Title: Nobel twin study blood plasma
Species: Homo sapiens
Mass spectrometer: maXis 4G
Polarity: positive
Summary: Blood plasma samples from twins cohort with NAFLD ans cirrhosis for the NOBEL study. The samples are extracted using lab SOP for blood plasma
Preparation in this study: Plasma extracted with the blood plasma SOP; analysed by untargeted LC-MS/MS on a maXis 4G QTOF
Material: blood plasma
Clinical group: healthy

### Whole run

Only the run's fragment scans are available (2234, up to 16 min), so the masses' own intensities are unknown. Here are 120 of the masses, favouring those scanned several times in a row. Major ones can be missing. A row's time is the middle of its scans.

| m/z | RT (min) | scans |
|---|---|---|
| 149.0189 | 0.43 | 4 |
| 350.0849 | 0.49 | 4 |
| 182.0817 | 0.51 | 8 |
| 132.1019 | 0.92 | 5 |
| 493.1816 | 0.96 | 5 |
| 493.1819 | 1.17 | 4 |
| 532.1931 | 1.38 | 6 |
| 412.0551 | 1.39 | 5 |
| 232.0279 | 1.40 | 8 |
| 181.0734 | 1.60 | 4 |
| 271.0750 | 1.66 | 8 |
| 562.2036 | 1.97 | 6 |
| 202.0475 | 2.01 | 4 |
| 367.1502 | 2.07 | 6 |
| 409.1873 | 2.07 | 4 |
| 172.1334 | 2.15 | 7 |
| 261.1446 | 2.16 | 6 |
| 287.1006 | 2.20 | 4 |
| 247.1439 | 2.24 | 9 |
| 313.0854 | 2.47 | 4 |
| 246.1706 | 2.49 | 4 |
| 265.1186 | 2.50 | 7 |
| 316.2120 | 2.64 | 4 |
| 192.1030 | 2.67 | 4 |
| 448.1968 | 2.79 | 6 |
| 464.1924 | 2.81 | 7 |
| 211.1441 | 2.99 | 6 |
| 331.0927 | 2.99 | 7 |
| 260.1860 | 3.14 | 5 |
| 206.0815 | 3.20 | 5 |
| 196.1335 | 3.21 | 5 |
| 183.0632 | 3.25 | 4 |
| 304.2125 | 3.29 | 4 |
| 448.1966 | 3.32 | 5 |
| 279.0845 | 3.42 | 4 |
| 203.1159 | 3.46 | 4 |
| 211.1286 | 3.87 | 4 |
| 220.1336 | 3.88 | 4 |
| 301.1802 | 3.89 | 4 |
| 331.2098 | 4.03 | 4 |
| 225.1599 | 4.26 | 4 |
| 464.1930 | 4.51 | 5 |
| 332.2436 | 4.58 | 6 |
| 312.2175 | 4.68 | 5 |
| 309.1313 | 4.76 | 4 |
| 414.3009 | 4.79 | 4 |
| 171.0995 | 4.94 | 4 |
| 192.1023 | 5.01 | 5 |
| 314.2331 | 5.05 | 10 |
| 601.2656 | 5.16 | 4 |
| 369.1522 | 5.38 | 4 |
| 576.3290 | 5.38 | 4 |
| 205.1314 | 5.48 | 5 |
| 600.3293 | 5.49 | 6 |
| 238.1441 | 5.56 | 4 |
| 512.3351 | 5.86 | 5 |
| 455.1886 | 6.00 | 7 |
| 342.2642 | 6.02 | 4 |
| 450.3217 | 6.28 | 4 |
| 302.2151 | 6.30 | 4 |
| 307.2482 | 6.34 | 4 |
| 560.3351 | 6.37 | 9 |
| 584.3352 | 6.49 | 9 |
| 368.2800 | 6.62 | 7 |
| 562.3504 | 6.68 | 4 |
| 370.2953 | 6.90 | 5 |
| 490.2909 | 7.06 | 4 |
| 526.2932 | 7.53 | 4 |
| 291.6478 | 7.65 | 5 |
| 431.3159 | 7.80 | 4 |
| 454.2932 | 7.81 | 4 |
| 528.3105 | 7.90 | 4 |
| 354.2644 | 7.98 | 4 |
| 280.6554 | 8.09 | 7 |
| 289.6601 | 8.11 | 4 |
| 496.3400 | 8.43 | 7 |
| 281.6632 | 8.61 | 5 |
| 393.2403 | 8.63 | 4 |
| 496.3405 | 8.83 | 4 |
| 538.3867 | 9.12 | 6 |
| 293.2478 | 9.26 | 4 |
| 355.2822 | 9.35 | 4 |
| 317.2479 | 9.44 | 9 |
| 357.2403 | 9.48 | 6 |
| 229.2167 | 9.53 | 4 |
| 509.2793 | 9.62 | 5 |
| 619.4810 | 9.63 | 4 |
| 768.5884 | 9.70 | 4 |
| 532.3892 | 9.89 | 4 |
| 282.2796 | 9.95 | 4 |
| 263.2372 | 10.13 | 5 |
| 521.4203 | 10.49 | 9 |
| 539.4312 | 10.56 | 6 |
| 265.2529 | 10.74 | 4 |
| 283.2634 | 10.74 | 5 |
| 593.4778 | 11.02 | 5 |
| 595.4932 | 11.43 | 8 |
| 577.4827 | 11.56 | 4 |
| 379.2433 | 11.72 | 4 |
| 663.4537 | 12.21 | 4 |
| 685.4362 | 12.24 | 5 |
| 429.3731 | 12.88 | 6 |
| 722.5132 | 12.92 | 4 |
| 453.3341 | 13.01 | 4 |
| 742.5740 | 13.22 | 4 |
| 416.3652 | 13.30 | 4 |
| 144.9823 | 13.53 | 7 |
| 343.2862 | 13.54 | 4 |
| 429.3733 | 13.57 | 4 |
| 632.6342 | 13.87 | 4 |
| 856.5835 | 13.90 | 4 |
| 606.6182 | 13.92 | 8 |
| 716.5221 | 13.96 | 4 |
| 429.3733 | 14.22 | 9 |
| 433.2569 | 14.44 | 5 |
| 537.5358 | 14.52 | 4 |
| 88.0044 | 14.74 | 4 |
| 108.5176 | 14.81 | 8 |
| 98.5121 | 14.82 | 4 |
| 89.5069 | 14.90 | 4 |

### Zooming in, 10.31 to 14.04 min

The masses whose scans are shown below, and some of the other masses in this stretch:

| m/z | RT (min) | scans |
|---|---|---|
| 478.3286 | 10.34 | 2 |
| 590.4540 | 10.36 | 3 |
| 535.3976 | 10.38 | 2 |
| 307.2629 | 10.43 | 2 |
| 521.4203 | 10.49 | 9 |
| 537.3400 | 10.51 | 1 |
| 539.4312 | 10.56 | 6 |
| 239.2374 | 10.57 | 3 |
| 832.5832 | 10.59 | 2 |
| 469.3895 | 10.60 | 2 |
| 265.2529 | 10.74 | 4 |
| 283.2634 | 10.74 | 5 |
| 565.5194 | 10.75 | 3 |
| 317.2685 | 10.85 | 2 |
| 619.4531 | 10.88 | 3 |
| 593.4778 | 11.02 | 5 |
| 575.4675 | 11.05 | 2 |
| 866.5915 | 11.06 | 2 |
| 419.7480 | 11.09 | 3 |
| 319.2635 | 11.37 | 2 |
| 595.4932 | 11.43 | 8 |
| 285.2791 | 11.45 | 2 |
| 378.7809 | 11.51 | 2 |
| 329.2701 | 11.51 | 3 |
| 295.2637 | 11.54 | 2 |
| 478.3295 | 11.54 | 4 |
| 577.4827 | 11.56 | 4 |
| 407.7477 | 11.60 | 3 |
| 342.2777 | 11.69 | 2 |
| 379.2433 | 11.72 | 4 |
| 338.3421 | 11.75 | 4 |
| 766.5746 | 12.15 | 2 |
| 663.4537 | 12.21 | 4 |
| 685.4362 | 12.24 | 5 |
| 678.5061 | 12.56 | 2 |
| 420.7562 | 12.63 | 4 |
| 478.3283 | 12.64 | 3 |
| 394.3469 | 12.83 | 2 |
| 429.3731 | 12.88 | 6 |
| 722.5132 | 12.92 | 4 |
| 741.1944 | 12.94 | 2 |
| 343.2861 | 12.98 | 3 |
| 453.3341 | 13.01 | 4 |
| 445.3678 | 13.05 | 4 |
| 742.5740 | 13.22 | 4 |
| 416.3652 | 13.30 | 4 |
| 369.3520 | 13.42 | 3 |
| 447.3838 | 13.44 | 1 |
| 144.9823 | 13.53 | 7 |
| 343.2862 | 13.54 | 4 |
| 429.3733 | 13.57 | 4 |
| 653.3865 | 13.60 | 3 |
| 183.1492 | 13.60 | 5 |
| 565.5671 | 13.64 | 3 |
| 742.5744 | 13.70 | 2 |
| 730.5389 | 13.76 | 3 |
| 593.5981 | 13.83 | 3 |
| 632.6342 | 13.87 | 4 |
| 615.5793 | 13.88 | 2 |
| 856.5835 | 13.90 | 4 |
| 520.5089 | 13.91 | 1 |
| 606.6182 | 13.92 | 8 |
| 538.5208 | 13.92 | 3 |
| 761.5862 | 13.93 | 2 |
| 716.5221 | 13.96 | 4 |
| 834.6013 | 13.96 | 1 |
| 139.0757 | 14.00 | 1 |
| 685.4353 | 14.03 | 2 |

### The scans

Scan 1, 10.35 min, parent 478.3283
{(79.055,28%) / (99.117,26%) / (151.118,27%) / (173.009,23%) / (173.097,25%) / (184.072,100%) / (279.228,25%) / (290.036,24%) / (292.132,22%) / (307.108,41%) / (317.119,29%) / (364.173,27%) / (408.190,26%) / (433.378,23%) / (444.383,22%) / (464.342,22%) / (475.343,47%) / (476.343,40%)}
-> Best ion formula, uncertain: C24H49NO6P+. This scan alone may not settle the call.

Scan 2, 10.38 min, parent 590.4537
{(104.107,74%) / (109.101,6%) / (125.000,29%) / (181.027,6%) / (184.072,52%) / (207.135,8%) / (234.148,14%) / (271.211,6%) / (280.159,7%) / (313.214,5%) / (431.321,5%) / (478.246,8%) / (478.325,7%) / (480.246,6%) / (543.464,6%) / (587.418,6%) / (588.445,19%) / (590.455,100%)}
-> Tentatively the lipid LPC O-24:2 (C32H64NO6P, [M+H]+). This scan alone may not settle the call.
Peak assignments:
104.107 C5H14NO+
109.101 C8H13+
125.000 C2H6O4P+
234.148 C14H20NO2+
313.214 C14H34O5P+
590.455 C32H65NO6P+ (precursor)

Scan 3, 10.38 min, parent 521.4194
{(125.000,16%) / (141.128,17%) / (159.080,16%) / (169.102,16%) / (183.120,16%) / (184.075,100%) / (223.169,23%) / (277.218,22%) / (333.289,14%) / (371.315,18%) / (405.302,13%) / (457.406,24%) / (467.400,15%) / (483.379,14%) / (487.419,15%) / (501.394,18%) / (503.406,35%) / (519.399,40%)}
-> Low-mass fragments fit 159.080 C11H11O+, 141.128 C9H17O+. No formula scored well. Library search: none.

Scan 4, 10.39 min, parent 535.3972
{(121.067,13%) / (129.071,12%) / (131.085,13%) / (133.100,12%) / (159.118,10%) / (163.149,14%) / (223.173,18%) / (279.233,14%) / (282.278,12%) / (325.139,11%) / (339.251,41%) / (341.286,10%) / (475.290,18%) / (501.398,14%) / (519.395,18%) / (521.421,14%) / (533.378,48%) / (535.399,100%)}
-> Best ion formula, uncertain: C30H56NaO6+. This scan alone may not settle the call.

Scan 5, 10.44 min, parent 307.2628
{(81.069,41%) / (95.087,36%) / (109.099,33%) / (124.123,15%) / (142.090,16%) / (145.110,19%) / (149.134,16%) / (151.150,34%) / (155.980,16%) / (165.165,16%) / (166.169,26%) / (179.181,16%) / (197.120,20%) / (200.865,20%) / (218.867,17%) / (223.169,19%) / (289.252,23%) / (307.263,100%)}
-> The ion is C20H35O2+. This scan alone may not settle the call. Some main peaks are unassigned, so the spectrum may be mixed.

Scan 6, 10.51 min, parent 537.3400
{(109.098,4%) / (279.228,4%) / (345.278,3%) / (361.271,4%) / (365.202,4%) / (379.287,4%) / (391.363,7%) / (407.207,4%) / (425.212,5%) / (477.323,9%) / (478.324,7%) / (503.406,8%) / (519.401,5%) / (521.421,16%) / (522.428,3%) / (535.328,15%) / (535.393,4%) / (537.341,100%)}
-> Best ion formula, uncertain: C28H50NaO8+.

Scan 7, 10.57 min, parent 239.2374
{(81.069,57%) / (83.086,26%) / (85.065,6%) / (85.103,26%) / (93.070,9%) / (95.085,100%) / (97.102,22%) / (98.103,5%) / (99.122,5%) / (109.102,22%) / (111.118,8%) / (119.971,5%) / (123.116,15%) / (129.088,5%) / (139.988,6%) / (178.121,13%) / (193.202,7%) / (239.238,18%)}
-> [M+H-H2O]+ of C16H32O2; a weak lead is Palmitic acid, CCCCCCCCCCCCCCCC(=O)O or something close to it. Class: Fatty Acyls. This scan alone may not settle the call.
Peak assignments:
81.069 C6H9+
83.086 C6H11+
85.065 C5H9O+
93.070 C7H9+
95.085 C7H11+
97.102 C7H13+
109.102 C8H13+
239.238 C16H31O+ (precursor)

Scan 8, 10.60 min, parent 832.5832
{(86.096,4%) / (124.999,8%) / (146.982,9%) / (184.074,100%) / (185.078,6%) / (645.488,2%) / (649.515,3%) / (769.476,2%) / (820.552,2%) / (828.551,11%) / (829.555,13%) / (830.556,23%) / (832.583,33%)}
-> Likely the lipid PC 40:7 (C48H82NO8P, [M+H]+). This scan alone may not settle the call.
Peak assignments:
124.999 C2H6O4P+
184.074 C5H15NO4P+
832.583 C48H83NO8P+ (precursor)

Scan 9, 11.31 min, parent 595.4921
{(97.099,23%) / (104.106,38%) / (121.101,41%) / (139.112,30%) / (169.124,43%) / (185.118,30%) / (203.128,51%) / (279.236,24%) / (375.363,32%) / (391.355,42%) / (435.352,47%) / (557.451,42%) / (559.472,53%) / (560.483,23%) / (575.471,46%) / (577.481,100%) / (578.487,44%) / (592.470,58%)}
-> Best ion formula, uncertain: C36H67O6+.

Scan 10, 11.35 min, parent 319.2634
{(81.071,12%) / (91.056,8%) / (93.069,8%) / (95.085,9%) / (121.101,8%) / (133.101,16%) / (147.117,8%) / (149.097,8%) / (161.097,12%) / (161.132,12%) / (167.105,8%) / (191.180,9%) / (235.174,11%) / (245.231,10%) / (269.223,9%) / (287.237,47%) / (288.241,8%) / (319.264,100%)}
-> Tentatively the lipid FA 20:4 methyl ester (C21H34O2, [M+H]+). This scan alone may not settle the call.
Peak assignments:
81.071 C6H9+
93.069 C7H9+
95.085 C7H11+
121.101 C9H13+
133.101 C10H13+
147.117 C11H15+
149.097 C10H13O+
161.097 C11H13O+
161.132 C12H17+
191.180 C14H23+
287.237 C20H31O+
319.264 C21H35O2+ (precursor)

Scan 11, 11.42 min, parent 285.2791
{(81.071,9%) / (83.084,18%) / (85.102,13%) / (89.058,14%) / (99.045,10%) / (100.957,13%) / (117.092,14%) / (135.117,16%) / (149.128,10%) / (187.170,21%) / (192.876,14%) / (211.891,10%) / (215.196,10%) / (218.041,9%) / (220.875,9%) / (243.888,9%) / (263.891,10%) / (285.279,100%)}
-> The ion is C18H37O2+.

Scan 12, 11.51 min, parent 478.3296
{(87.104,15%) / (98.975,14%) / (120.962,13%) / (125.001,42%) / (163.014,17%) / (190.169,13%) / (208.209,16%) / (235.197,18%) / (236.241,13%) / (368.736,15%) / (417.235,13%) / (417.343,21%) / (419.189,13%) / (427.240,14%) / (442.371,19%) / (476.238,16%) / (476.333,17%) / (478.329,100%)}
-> The ion is C24H49NO6P+. This scan alone may not settle the call.

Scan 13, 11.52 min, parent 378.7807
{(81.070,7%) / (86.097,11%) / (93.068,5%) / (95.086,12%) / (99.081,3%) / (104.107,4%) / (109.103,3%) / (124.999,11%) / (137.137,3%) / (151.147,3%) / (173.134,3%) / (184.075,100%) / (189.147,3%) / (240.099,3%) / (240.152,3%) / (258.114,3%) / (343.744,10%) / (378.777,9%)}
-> Precursor loses H2O + NH3 to 343.744. Low-mass fragments fit 86.097 C5H12N+, 81.070 C6H9+. No formula scored well. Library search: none.

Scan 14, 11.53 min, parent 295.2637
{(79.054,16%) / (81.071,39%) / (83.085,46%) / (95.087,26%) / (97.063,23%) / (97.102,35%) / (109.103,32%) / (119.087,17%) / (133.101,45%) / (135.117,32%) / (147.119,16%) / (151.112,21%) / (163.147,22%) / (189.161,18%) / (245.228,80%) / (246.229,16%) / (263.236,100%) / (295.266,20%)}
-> The ion is C19H35O2+. This scan alone may not settle the call.

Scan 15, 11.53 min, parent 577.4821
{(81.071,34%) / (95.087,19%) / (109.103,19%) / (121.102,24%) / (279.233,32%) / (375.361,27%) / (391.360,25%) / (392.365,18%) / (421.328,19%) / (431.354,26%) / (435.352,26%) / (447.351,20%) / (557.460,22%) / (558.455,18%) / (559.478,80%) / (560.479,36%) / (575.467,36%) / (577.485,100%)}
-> The ion is C36H65O5+. This scan alone may not settle the call.

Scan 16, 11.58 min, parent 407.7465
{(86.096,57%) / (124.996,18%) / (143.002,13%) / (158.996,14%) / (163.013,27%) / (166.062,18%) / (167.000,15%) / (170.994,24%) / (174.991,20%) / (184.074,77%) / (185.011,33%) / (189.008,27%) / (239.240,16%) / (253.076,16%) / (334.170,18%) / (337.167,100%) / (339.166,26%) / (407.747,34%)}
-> Low-mass fragments fit 86.096 C5H12N+. No formula scored well. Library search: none.

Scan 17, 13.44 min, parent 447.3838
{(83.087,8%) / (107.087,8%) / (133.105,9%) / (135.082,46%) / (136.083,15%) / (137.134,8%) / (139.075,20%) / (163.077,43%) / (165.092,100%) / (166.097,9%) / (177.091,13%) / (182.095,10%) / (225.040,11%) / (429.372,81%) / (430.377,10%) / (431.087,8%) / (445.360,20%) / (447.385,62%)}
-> The ion is C29H51O3+. This scan alone may not settle the call.

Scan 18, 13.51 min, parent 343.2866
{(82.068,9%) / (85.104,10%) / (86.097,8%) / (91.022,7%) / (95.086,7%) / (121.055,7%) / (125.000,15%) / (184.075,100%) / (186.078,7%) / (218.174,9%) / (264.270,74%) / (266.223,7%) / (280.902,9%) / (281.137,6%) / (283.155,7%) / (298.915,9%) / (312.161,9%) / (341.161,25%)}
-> Low-mass fragments fit 95.086 C7H11+, 86.097 C5H12N+. No formula scored well. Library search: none.

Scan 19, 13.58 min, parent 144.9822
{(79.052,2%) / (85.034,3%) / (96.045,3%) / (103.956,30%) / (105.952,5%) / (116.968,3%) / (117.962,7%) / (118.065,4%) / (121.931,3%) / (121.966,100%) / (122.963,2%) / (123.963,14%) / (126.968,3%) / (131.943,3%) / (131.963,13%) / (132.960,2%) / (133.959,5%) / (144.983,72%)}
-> Likely inorganic or metal-containing ion.

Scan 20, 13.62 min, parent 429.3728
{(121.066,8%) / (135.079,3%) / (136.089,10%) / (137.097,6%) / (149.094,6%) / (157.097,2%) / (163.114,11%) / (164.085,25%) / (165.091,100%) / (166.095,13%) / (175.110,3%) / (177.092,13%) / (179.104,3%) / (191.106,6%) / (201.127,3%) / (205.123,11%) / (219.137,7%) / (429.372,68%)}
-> The ion is C29H49O2+. This scan alone may not settle the call.
Peak assignments:
121.066 C8H9O+
137.097 C9H13O+
165.091 C10H13O2+
177.092 C11H13O2+
205.123 C13H17O2+
429.372 C29H49O2+ (precursor)

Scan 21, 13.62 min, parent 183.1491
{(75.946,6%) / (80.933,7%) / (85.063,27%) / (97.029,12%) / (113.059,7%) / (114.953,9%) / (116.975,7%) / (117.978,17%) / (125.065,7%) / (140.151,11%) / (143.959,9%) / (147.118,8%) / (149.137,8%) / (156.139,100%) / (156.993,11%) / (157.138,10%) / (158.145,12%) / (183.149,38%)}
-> Precursor loses HCN to 156.139. No formula scored well. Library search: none.

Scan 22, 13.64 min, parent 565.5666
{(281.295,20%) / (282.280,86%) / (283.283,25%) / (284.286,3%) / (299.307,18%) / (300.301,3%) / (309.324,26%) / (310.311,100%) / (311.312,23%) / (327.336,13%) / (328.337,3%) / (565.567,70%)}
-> Best ion formula, uncertain: C36H73N2O2+. This spectrum alone may not be enough to confirm it.
Possible structures for C36H72N2O2 [M+H]+ (probability):
N-[2-(hexadecanoylamino)ethyl]octadecanamide, CCCCCCCCCCCCCCCCCC(=O)NCCNC(=O)CCCCCCCCCCCCCCC: 11%
CCCCCCCCCCCCCCCC(=O)NCCN(CC)C(=O)CCCCCCCCCCCCCCC (in silico): 5%
other: 84%
Peak assignments:
281.295 C18H37N2+
282.280 C18H36NO+
299.307 C18H39N2O+
310.311 C20H40NO+
565.567 C36H73N2O2+ (precursor)

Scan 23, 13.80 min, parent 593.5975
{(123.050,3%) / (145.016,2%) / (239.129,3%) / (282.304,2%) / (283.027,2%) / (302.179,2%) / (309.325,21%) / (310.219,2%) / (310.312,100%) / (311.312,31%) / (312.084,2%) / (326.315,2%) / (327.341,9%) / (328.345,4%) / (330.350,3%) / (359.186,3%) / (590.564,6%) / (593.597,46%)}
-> [M+H]+ of C38H76N2O2; a weak lead is CCCCCCCCCCCCCCCCCC(=O)NCCNC(=O)CCCCCCCCCCCCCCCCC or something close to it. This scan alone may not settle the call.
Peak assignments:
310.312 C20H40NO+
593.597 C38H77N2O2+ (precursor)

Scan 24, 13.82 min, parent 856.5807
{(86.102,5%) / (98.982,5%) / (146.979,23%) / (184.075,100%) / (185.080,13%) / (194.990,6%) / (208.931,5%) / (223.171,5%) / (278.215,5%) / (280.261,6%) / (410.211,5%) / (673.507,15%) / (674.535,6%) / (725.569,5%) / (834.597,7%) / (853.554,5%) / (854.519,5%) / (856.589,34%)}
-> Best ion formula, uncertain: C48H84NNaO8P+. This scan alone may not settle the call.

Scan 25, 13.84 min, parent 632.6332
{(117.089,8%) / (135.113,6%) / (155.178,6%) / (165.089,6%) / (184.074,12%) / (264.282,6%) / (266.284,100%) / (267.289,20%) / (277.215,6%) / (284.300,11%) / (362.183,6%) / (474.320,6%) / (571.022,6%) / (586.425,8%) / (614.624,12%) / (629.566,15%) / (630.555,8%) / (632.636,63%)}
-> Best ion formula, uncertain: C42H82NO2+.
Peak assignments:
266.284 C18H36N+
614.624 C42H80NO+
632.636 C42H82NO2+ (precursor)

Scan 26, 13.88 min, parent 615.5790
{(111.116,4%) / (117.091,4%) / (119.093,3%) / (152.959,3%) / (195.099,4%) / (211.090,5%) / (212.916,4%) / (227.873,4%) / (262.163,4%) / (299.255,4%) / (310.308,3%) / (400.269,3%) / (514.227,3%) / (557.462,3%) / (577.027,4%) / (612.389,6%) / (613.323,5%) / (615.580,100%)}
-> Elutes with scan 23, and the two masses fit one molecule, C38H76N2O2, as [M+H]+ there and [M+Na]+ here. So this ion is probably C38H76N2NaO2+.

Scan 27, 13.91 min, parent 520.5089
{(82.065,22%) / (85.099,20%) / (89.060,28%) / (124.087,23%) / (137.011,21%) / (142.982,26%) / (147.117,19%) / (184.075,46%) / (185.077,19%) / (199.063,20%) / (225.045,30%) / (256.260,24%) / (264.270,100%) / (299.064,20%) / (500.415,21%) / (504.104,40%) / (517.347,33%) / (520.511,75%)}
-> Formula only (level 4): ion C34H66NO2+; adduct uncertain.
Peak assignments:
82.065 C5H8N+
147.117 C11H15+
264.270 C18H34N+
520.511 C34H66NO2+ (precursor)

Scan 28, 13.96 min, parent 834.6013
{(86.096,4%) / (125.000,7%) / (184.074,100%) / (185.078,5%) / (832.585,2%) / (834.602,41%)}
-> phosphatidylcholine; PC 40:6; C48H84NO8P; [M+H]+.
Peak assignments:
125.000 C2H6O4P+
184.074 C5H15NO4P+
834.602 C48H85NO8P+ (precursor)

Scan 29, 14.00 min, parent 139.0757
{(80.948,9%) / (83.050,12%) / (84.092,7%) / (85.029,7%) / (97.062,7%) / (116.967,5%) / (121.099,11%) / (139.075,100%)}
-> Best ion formula, uncertain: C8H11O2+. This scan alone may not settle the call.

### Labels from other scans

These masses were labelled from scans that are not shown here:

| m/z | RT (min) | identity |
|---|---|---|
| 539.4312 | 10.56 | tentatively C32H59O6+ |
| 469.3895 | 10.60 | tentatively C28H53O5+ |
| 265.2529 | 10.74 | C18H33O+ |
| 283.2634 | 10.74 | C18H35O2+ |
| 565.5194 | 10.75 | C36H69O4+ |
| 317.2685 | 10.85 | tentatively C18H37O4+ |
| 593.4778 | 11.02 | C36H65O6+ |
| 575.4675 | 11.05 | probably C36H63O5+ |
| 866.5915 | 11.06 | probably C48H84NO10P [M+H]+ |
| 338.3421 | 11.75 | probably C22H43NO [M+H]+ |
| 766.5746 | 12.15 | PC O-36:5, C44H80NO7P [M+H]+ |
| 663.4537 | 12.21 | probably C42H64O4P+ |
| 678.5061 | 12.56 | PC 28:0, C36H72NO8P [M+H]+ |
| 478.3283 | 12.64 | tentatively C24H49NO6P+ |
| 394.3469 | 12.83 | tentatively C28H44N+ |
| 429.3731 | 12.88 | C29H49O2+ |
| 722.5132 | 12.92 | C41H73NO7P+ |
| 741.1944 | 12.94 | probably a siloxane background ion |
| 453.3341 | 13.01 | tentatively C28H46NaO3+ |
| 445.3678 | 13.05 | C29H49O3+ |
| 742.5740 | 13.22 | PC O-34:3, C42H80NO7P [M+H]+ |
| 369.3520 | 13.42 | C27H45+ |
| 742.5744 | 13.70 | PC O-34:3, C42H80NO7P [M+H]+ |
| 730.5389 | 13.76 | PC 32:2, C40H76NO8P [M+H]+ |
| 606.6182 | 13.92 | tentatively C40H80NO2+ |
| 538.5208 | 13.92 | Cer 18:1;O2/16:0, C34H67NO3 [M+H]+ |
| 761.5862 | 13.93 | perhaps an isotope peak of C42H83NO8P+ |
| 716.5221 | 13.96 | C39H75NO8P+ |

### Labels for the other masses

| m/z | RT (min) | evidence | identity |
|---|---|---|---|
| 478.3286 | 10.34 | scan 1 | tentatively C24H49NO6P+ |
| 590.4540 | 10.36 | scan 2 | tentatively LPC O-24:2, C32H64NO6P [M+H]+ |
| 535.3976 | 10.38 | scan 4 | tentatively C30H56NaO6+ |
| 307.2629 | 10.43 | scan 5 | probably C20H35O2+ (the spectrum may be mixed) |
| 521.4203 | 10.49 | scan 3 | unassigned |
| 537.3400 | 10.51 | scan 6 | tentatively C28H50NaO8+ |
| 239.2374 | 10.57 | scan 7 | tentatively Palmitic acid or an isomer, C16H32O2 [M+H-H2O]+ |
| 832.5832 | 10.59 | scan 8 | likely PC 40:7, C48H82NO8P [M+H]+ |
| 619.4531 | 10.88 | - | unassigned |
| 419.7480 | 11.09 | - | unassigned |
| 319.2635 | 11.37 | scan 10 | tentatively FA 20:4 methyl ester, C21H34O2 [M+H]+ |
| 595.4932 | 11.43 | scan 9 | tentatively C36H67O6+ |
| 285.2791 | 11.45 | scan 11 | probably C18H37O2+ |
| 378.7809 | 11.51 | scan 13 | unassigned |
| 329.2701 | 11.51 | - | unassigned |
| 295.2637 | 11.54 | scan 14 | probably C19H35O2+ |
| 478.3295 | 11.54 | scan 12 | probably C24H49NO6P+ |
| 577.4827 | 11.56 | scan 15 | probably C36H65O5+ |
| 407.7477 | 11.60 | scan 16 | unassigned |
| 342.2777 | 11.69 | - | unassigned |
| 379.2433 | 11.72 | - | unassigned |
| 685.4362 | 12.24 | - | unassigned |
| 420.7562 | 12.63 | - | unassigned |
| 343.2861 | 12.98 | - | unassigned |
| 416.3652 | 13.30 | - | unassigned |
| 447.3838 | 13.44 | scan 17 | probably C29H51O3+ |
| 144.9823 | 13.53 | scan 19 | probably an inorganic or metal-containing ion |
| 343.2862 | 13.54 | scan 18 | unassigned |
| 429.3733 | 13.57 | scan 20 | probably C29H49O2+ |
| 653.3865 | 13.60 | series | likely a PEG-type polymer or detergent, in a series 44.026 Da apart in neutral mass |
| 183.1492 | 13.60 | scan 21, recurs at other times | unassigned (perhaps background, or a peak's tail) |
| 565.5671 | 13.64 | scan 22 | tentatively C36H73N2O2+ |
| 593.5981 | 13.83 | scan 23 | tentatively CCCCCCCCCCCCCCCCCC(=O)NCCNC(=O)CCCCCCCCCCCCCCCCC or an isomer, C38H76N2O2 [M+H]+, usually a lab contaminant |
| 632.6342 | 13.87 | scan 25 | tentatively C42H82NO2+ |
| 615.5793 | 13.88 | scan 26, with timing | probably [M+Na]+ of the molecule that gives 593.5981 (C38H76N2O2), usually a lab contaminant |
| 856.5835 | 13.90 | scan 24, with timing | probably [M+Na]+ of the molecule that gives 834.6013 (PC 40:6) |
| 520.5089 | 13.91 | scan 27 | C34H66NO2+ |
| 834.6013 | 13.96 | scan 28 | PC 40:6, C48H84NO8P [M+H]+ |
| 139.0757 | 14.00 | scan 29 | tentatively C8H11O2+ |
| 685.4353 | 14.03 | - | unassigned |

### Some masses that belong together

- At 13.83 min, 2 masses probably come from one molecule, tentatively CCCCCCCCCCCCCCCCCC(=O)NCCNC(=O)CCCCCCCCCCCCCCCCC or an isomer (C38H76N2O2), usually a lab contaminant: 593.5981 [M+H]+ and 615.5793 [M+Na]+.
- At 13.96 min, 2 masses probably come from one molecule, PC 40:6 (C48H84NO8P): 834.6013 [M+H]+ and 856.5835 [M+Na]+.